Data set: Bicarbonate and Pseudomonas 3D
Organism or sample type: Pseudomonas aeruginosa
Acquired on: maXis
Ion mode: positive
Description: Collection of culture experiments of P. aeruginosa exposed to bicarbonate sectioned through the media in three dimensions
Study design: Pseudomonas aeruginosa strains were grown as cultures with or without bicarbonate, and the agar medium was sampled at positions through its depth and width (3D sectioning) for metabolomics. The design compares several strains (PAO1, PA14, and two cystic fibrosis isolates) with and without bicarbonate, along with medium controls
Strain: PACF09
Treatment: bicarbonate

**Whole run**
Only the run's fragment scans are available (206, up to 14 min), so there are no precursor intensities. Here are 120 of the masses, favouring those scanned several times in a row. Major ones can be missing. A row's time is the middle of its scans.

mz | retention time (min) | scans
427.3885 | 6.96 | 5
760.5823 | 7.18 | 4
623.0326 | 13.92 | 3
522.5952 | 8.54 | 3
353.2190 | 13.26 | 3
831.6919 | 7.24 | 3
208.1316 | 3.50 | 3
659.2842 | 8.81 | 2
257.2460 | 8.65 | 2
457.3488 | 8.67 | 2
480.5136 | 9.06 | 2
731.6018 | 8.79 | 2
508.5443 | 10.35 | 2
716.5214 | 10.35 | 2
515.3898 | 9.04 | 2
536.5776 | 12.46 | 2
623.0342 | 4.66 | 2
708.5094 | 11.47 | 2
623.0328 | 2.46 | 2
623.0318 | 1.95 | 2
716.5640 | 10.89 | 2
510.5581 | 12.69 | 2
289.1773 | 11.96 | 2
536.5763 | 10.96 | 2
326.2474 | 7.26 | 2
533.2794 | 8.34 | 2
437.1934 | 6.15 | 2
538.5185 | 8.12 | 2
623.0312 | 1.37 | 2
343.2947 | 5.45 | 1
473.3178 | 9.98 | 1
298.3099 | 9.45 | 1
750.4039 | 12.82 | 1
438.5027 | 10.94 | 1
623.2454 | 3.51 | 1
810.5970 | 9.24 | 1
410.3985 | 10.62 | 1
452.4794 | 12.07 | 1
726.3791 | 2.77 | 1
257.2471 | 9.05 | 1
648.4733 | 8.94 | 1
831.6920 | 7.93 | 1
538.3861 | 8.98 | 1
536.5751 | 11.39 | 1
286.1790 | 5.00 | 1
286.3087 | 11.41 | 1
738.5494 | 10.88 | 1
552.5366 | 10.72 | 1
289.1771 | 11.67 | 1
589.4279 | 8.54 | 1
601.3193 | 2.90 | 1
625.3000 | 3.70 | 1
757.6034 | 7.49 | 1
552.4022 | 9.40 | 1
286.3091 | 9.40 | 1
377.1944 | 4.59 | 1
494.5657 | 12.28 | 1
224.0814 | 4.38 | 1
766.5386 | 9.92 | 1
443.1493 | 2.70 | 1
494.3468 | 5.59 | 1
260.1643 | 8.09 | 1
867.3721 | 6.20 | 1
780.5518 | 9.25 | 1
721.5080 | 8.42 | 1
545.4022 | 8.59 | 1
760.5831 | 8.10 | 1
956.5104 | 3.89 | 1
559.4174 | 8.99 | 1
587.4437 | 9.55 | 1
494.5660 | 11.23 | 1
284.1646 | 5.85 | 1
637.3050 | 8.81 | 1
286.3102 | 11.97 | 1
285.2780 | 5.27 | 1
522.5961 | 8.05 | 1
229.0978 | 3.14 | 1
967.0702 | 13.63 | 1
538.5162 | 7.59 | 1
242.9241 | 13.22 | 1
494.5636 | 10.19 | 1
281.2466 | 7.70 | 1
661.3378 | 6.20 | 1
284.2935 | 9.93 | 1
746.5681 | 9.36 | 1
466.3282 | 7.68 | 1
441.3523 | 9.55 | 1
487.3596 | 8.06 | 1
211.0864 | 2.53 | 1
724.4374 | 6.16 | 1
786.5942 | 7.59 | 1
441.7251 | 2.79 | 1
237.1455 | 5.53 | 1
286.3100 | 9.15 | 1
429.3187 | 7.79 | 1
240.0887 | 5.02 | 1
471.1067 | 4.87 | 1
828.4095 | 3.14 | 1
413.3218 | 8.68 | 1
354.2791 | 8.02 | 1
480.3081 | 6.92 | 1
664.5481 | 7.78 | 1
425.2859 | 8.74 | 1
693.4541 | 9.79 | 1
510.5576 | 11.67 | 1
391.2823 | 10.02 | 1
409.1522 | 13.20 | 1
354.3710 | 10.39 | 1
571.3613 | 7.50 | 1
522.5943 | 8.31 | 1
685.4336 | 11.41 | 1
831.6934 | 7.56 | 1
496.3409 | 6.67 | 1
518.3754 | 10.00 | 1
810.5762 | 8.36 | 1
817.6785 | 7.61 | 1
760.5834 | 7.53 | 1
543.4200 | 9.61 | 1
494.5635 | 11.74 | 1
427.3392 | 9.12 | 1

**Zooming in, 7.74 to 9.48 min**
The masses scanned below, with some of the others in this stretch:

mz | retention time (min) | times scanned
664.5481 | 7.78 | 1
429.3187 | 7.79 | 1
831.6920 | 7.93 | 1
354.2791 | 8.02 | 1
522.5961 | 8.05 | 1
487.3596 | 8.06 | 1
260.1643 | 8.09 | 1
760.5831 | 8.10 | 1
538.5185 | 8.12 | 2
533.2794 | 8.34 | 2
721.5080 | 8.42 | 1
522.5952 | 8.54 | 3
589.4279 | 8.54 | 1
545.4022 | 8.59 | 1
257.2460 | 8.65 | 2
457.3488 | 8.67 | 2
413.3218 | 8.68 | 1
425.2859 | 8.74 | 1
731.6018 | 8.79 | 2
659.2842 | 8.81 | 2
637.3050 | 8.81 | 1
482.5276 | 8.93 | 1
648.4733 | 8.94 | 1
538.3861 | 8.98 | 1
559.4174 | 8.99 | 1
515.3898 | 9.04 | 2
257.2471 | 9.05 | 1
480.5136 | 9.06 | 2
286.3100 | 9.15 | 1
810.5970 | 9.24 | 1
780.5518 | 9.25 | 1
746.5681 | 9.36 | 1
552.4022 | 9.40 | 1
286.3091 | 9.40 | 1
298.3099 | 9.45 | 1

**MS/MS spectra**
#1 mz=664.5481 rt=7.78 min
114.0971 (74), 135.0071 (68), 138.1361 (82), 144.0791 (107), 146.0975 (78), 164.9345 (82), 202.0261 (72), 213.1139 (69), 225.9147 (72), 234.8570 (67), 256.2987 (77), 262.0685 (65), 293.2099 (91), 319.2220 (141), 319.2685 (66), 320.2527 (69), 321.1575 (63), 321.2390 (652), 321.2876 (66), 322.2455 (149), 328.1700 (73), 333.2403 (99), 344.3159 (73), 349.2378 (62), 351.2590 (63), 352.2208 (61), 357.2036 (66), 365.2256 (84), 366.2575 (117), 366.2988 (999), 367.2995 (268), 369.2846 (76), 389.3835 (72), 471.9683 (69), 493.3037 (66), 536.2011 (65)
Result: Ion formula probably C40H74NO6+. This scan alone may not settle the call. Some main peaks are unassigned, so the spectrum may be mixed.

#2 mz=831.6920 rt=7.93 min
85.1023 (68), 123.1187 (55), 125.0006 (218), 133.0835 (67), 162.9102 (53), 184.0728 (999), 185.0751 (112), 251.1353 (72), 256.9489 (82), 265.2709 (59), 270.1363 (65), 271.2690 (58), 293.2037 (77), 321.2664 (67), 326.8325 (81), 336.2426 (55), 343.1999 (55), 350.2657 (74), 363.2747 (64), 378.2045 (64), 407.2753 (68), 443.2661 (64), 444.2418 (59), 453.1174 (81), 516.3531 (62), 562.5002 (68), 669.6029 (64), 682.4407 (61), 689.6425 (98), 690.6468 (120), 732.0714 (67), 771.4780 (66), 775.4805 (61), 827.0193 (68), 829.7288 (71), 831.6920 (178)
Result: Tentatively the lipid SM 42:1;O3 (C47H95N2O7P, [M+H]+).
Peaks: 831.6920 = precursor | 690.6468 = C41H89NO4P+ | 184.0728 = C5H15NO4P+ | 125.0006 = C2H6O4P+ | 85.1023 = C6H13+

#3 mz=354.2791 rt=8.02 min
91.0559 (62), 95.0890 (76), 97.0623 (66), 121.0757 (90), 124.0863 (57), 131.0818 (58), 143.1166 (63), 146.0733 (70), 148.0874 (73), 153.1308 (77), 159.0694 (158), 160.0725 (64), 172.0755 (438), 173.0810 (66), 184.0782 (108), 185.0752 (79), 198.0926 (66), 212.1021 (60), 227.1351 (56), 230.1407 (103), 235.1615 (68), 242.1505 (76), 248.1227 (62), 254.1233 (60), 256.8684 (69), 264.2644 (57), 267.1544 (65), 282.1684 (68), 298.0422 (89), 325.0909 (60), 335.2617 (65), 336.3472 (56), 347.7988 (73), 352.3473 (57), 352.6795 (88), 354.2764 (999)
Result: Ion formula probably C24H36NO+.

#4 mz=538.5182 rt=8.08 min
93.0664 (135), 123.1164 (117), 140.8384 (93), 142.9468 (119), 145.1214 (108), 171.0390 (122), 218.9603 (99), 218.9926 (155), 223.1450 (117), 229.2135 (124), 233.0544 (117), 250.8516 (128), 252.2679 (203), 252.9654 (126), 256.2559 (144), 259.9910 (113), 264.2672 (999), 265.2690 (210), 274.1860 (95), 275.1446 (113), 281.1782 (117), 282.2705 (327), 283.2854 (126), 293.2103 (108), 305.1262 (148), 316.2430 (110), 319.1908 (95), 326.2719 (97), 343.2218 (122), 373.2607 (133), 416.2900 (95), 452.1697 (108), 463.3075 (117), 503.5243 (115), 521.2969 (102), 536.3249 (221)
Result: Tentatively the lipid Cer 34:1;O2 (C34H67NO3, [M+H]+). Some main peaks are unassigned, so the spectrum may be mixed.

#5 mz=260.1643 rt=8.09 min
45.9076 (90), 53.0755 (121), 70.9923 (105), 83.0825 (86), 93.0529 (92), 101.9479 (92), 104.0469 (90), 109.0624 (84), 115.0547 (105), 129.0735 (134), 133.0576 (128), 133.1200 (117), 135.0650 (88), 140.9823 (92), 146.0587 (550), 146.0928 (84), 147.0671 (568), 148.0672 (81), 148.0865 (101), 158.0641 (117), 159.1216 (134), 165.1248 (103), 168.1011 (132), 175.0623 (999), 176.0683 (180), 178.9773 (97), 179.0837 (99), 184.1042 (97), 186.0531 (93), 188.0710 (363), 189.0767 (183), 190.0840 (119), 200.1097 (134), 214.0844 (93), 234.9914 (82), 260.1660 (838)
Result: [M+H]+ of C16H21NO2; a weak lead is 2-heptyl-3-hydroxy-4(1H)-Quinolone, CCCCCCCc1nc2ccccc2c(O)c1O or something close to it. Likely class: Quinolines and derivatives.
Ranked candidates for C16H21NO2 [M+H]+: 2-heptyl-3-hydroxy-4(1H)-Quinolone, CCCCCCCc1nc2ccccc2c(O)c1O, p=0.43 | other, p=0.57
Peaks: 260.1660 = precursor | 189.0767 = C11H11NO2+• | 188.0710 = C11H10NO2+ loss of C5H12 | 175.0623 = C10H9NO2+• | 168.1011 = C9H14NO2+ loss of C7H8 | 147.0671 = C9H9NO+• | 146.0587 = C9H8NO+ | 115.0547 = C9H7+

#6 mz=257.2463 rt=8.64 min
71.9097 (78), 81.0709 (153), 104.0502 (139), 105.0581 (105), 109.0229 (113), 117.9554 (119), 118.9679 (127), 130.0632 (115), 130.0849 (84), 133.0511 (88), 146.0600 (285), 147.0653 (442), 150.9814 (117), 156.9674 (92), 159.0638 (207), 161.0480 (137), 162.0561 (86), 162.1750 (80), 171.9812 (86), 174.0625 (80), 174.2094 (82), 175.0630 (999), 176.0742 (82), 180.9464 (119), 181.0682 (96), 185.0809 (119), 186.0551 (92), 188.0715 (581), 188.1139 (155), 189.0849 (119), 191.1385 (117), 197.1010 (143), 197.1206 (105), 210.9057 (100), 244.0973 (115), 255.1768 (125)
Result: No annotation.

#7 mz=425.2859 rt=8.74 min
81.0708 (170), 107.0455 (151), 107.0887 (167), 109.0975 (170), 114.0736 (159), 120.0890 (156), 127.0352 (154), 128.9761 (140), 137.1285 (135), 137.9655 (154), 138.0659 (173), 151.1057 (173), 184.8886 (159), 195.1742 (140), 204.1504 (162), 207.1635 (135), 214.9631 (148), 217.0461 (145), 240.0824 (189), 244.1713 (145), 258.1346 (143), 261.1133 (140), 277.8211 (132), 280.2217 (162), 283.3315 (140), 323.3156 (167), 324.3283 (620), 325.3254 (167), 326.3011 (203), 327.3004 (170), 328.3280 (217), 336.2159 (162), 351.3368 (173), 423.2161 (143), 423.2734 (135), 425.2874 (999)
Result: Fragments with one fitting formula: 81.0708 C6H9+.

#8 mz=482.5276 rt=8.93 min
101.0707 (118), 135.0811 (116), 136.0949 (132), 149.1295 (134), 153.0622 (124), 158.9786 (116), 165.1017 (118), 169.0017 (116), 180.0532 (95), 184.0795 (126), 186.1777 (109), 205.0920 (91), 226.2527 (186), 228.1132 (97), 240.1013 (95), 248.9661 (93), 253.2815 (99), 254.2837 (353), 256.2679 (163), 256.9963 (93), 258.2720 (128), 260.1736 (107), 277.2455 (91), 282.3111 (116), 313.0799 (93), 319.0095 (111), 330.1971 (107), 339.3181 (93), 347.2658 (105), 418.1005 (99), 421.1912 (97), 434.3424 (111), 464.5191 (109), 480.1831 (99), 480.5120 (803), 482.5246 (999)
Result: Tentative formulas, best first: C32H68NO+, score 0.58. If right, neutral C32H67NO, [M+H]+. Assuming C32H68NO+: fragments: 464.5191 C32H66N+, 254.2837 C17H36N+, 226.2527 C15H32N+.

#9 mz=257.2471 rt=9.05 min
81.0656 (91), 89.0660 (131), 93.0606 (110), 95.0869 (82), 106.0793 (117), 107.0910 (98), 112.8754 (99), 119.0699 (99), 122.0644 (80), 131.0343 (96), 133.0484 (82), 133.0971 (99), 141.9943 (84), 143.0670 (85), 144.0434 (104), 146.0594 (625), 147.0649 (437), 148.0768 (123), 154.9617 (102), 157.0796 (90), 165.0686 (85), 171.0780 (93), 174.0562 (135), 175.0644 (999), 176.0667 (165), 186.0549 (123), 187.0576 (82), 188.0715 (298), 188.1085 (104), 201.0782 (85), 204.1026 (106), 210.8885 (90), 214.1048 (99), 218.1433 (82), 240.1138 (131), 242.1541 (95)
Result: Ion formula probably C16H33O2+. Some main peaks are unassigned, so the spectrum may be mixed.

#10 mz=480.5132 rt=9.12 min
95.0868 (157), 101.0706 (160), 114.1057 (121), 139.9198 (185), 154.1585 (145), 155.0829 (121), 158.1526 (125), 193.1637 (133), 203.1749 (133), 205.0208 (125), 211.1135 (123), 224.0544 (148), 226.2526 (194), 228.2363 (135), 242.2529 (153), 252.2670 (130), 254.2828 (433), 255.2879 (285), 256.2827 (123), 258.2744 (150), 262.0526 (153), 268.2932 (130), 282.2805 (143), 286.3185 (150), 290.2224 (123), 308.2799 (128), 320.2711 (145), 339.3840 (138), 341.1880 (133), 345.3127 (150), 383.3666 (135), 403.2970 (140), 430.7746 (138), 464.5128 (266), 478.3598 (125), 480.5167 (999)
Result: Ion formula probably C32H66NO+. This scan alone may not settle the call. Some main peaks are unassigned, so the spectrum may be mixed.

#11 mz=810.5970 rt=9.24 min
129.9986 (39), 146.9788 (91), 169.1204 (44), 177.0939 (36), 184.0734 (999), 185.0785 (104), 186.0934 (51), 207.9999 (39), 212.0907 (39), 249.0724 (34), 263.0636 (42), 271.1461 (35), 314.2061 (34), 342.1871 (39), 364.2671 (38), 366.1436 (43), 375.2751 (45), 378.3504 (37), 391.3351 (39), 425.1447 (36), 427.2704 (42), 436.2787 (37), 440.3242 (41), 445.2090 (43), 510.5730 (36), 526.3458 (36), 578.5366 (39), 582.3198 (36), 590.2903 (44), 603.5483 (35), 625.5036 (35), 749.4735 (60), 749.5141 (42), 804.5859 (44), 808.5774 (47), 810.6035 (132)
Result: Likely the lipid PC 38:4 (C46H84NO8P, [M+H]+).
Peaks: 810.6035 = precursor | 184.0734 = C5H15NO4P+

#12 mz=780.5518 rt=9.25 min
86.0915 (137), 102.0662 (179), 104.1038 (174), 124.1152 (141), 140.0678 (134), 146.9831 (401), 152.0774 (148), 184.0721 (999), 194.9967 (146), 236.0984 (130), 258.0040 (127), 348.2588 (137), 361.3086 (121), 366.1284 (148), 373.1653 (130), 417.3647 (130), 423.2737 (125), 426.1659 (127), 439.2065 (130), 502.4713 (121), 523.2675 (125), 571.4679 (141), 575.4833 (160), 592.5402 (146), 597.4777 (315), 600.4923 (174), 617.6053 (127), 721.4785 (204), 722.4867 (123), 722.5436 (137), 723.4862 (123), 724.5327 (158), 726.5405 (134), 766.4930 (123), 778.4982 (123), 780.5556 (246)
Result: Ion formula probably C44H79NO8P+. Likely class: Glycerophospholipids.
Peaks: 780.5556 = precursor | 726.5405 = C41H77NO7P+ loss of C3H2O | 723.4862 = C40H70NO8P+• | 722.5436 = C42H77NO6P+ loss of C2H2O2 | 722.4867 = C41H71O8P+• | 721.4785 = C41H70O8P+ loss of C3H9N | 571.4679 = C37H63O4+ | 523.2675 = C27H42NO7P+• | 361.3086 = C24H41O2+ | 184.0721 = C5H15NO4P+ | 146.9831 = C4H4O4P+

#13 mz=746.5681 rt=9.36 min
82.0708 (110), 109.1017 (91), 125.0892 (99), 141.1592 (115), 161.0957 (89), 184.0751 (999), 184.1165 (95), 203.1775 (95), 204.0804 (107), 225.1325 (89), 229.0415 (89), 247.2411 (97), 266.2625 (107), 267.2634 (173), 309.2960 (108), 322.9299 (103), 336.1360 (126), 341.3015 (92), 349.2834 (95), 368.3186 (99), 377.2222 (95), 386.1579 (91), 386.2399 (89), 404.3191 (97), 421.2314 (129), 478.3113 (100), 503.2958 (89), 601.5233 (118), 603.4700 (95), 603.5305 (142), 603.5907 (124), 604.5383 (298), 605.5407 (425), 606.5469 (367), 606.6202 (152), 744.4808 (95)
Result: Ion formula probably C41H81NO8P+. Likely class: Glycerophospholipids.
Peaks: 606.6202 = C40H80NO2+ | 606.5469 = C38H72NO4+ | 604.5383 = C35H75NO4P+ | 603.5305 = C39H71O4+ | 421.2314 = C20H38O7P+ | 377.2222 = C22H34O3P+ | 349.2834 = C19H42O3P+ | 247.2411 = C18H31+ | 204.0804 = C15H10N+ | 203.1775 = C15H23+ | 184.0751 = C12H10NO+ | 161.0957 = C11H13O+ | 109.1017 = C8H13+

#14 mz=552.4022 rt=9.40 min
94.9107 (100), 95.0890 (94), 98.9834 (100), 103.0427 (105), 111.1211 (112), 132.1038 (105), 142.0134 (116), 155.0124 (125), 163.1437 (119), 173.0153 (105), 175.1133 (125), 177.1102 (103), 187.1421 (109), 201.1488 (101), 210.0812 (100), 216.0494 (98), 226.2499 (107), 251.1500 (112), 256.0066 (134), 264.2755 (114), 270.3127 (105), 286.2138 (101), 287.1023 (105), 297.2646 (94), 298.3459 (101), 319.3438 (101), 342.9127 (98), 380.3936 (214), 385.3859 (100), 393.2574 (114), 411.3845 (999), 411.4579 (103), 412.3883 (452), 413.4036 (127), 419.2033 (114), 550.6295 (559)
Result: Tentatively the lipid PE O-23:0 (C28H58NO7P, [M+H]+).

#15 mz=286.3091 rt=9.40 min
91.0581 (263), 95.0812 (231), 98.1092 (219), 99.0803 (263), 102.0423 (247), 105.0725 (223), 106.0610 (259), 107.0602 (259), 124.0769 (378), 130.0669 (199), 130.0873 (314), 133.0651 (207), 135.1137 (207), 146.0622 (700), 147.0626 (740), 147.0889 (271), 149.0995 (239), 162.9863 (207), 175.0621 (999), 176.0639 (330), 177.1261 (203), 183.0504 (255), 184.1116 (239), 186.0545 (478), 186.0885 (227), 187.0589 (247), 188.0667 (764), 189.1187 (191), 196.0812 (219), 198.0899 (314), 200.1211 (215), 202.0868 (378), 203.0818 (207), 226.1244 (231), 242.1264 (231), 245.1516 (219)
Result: No annotation.

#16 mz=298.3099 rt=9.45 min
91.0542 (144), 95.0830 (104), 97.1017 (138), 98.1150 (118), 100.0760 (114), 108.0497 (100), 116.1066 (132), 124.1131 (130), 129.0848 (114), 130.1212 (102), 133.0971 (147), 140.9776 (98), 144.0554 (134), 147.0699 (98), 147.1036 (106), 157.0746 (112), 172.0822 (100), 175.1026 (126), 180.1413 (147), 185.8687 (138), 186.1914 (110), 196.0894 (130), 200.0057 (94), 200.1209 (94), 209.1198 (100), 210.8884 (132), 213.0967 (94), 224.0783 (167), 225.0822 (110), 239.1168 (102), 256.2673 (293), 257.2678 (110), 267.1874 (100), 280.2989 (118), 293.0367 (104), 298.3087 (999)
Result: Ion formula probably C19H40NO+. Some main peaks are unassigned, so the spectrum may be mixed.

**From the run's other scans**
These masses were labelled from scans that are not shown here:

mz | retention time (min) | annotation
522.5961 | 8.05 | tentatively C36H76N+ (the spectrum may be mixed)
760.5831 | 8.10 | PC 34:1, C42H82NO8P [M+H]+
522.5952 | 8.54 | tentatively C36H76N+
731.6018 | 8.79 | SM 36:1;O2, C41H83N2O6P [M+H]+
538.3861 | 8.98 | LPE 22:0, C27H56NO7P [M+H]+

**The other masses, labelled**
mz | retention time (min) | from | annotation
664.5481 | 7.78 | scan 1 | tentatively C40H74NO6+ (the spectrum may be mixed)
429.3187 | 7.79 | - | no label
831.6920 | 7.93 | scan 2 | tentatively SM 42:1;O3, C47H95N2O7P [M+H]+
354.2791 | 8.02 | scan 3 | tentatively C24H36NO+
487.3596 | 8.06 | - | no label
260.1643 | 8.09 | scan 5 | tentatively 2-heptyl-3-hydroxy-4(1H)-Quinolone or an isomer, C16H21NO2 [M+H]+
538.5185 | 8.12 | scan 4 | tentatively Cer 34:1;O2, C34H67NO3 [M+H]+ (the spectrum may be mixed)
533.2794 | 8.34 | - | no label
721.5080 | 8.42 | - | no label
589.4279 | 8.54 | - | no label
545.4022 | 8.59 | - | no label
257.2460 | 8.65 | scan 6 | no label
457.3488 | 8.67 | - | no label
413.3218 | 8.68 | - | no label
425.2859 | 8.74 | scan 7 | no label
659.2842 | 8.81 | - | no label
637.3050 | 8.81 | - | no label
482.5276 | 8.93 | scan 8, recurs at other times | no label (perhaps background, or a peak's tail)
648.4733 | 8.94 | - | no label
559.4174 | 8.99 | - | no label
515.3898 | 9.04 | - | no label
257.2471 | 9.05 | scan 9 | tentatively C16H33O2+ (the spectrum may be mixed)
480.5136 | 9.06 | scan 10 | tentatively C32H66NO+ (the spectrum may be mixed)
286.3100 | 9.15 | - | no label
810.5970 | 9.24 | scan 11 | likely PC 38:4, C46H84NO8P [M+H]+
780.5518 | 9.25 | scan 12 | tentatively C44H79NO8P+
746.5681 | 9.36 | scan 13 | tentatively C41H81NO8P+
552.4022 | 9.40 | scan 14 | tentatively PE O-23:0, C28H58NO7P [M+H]+
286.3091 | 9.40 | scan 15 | no label
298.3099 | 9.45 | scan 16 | tentatively C19H40NO+ (the spectrum may be mixed)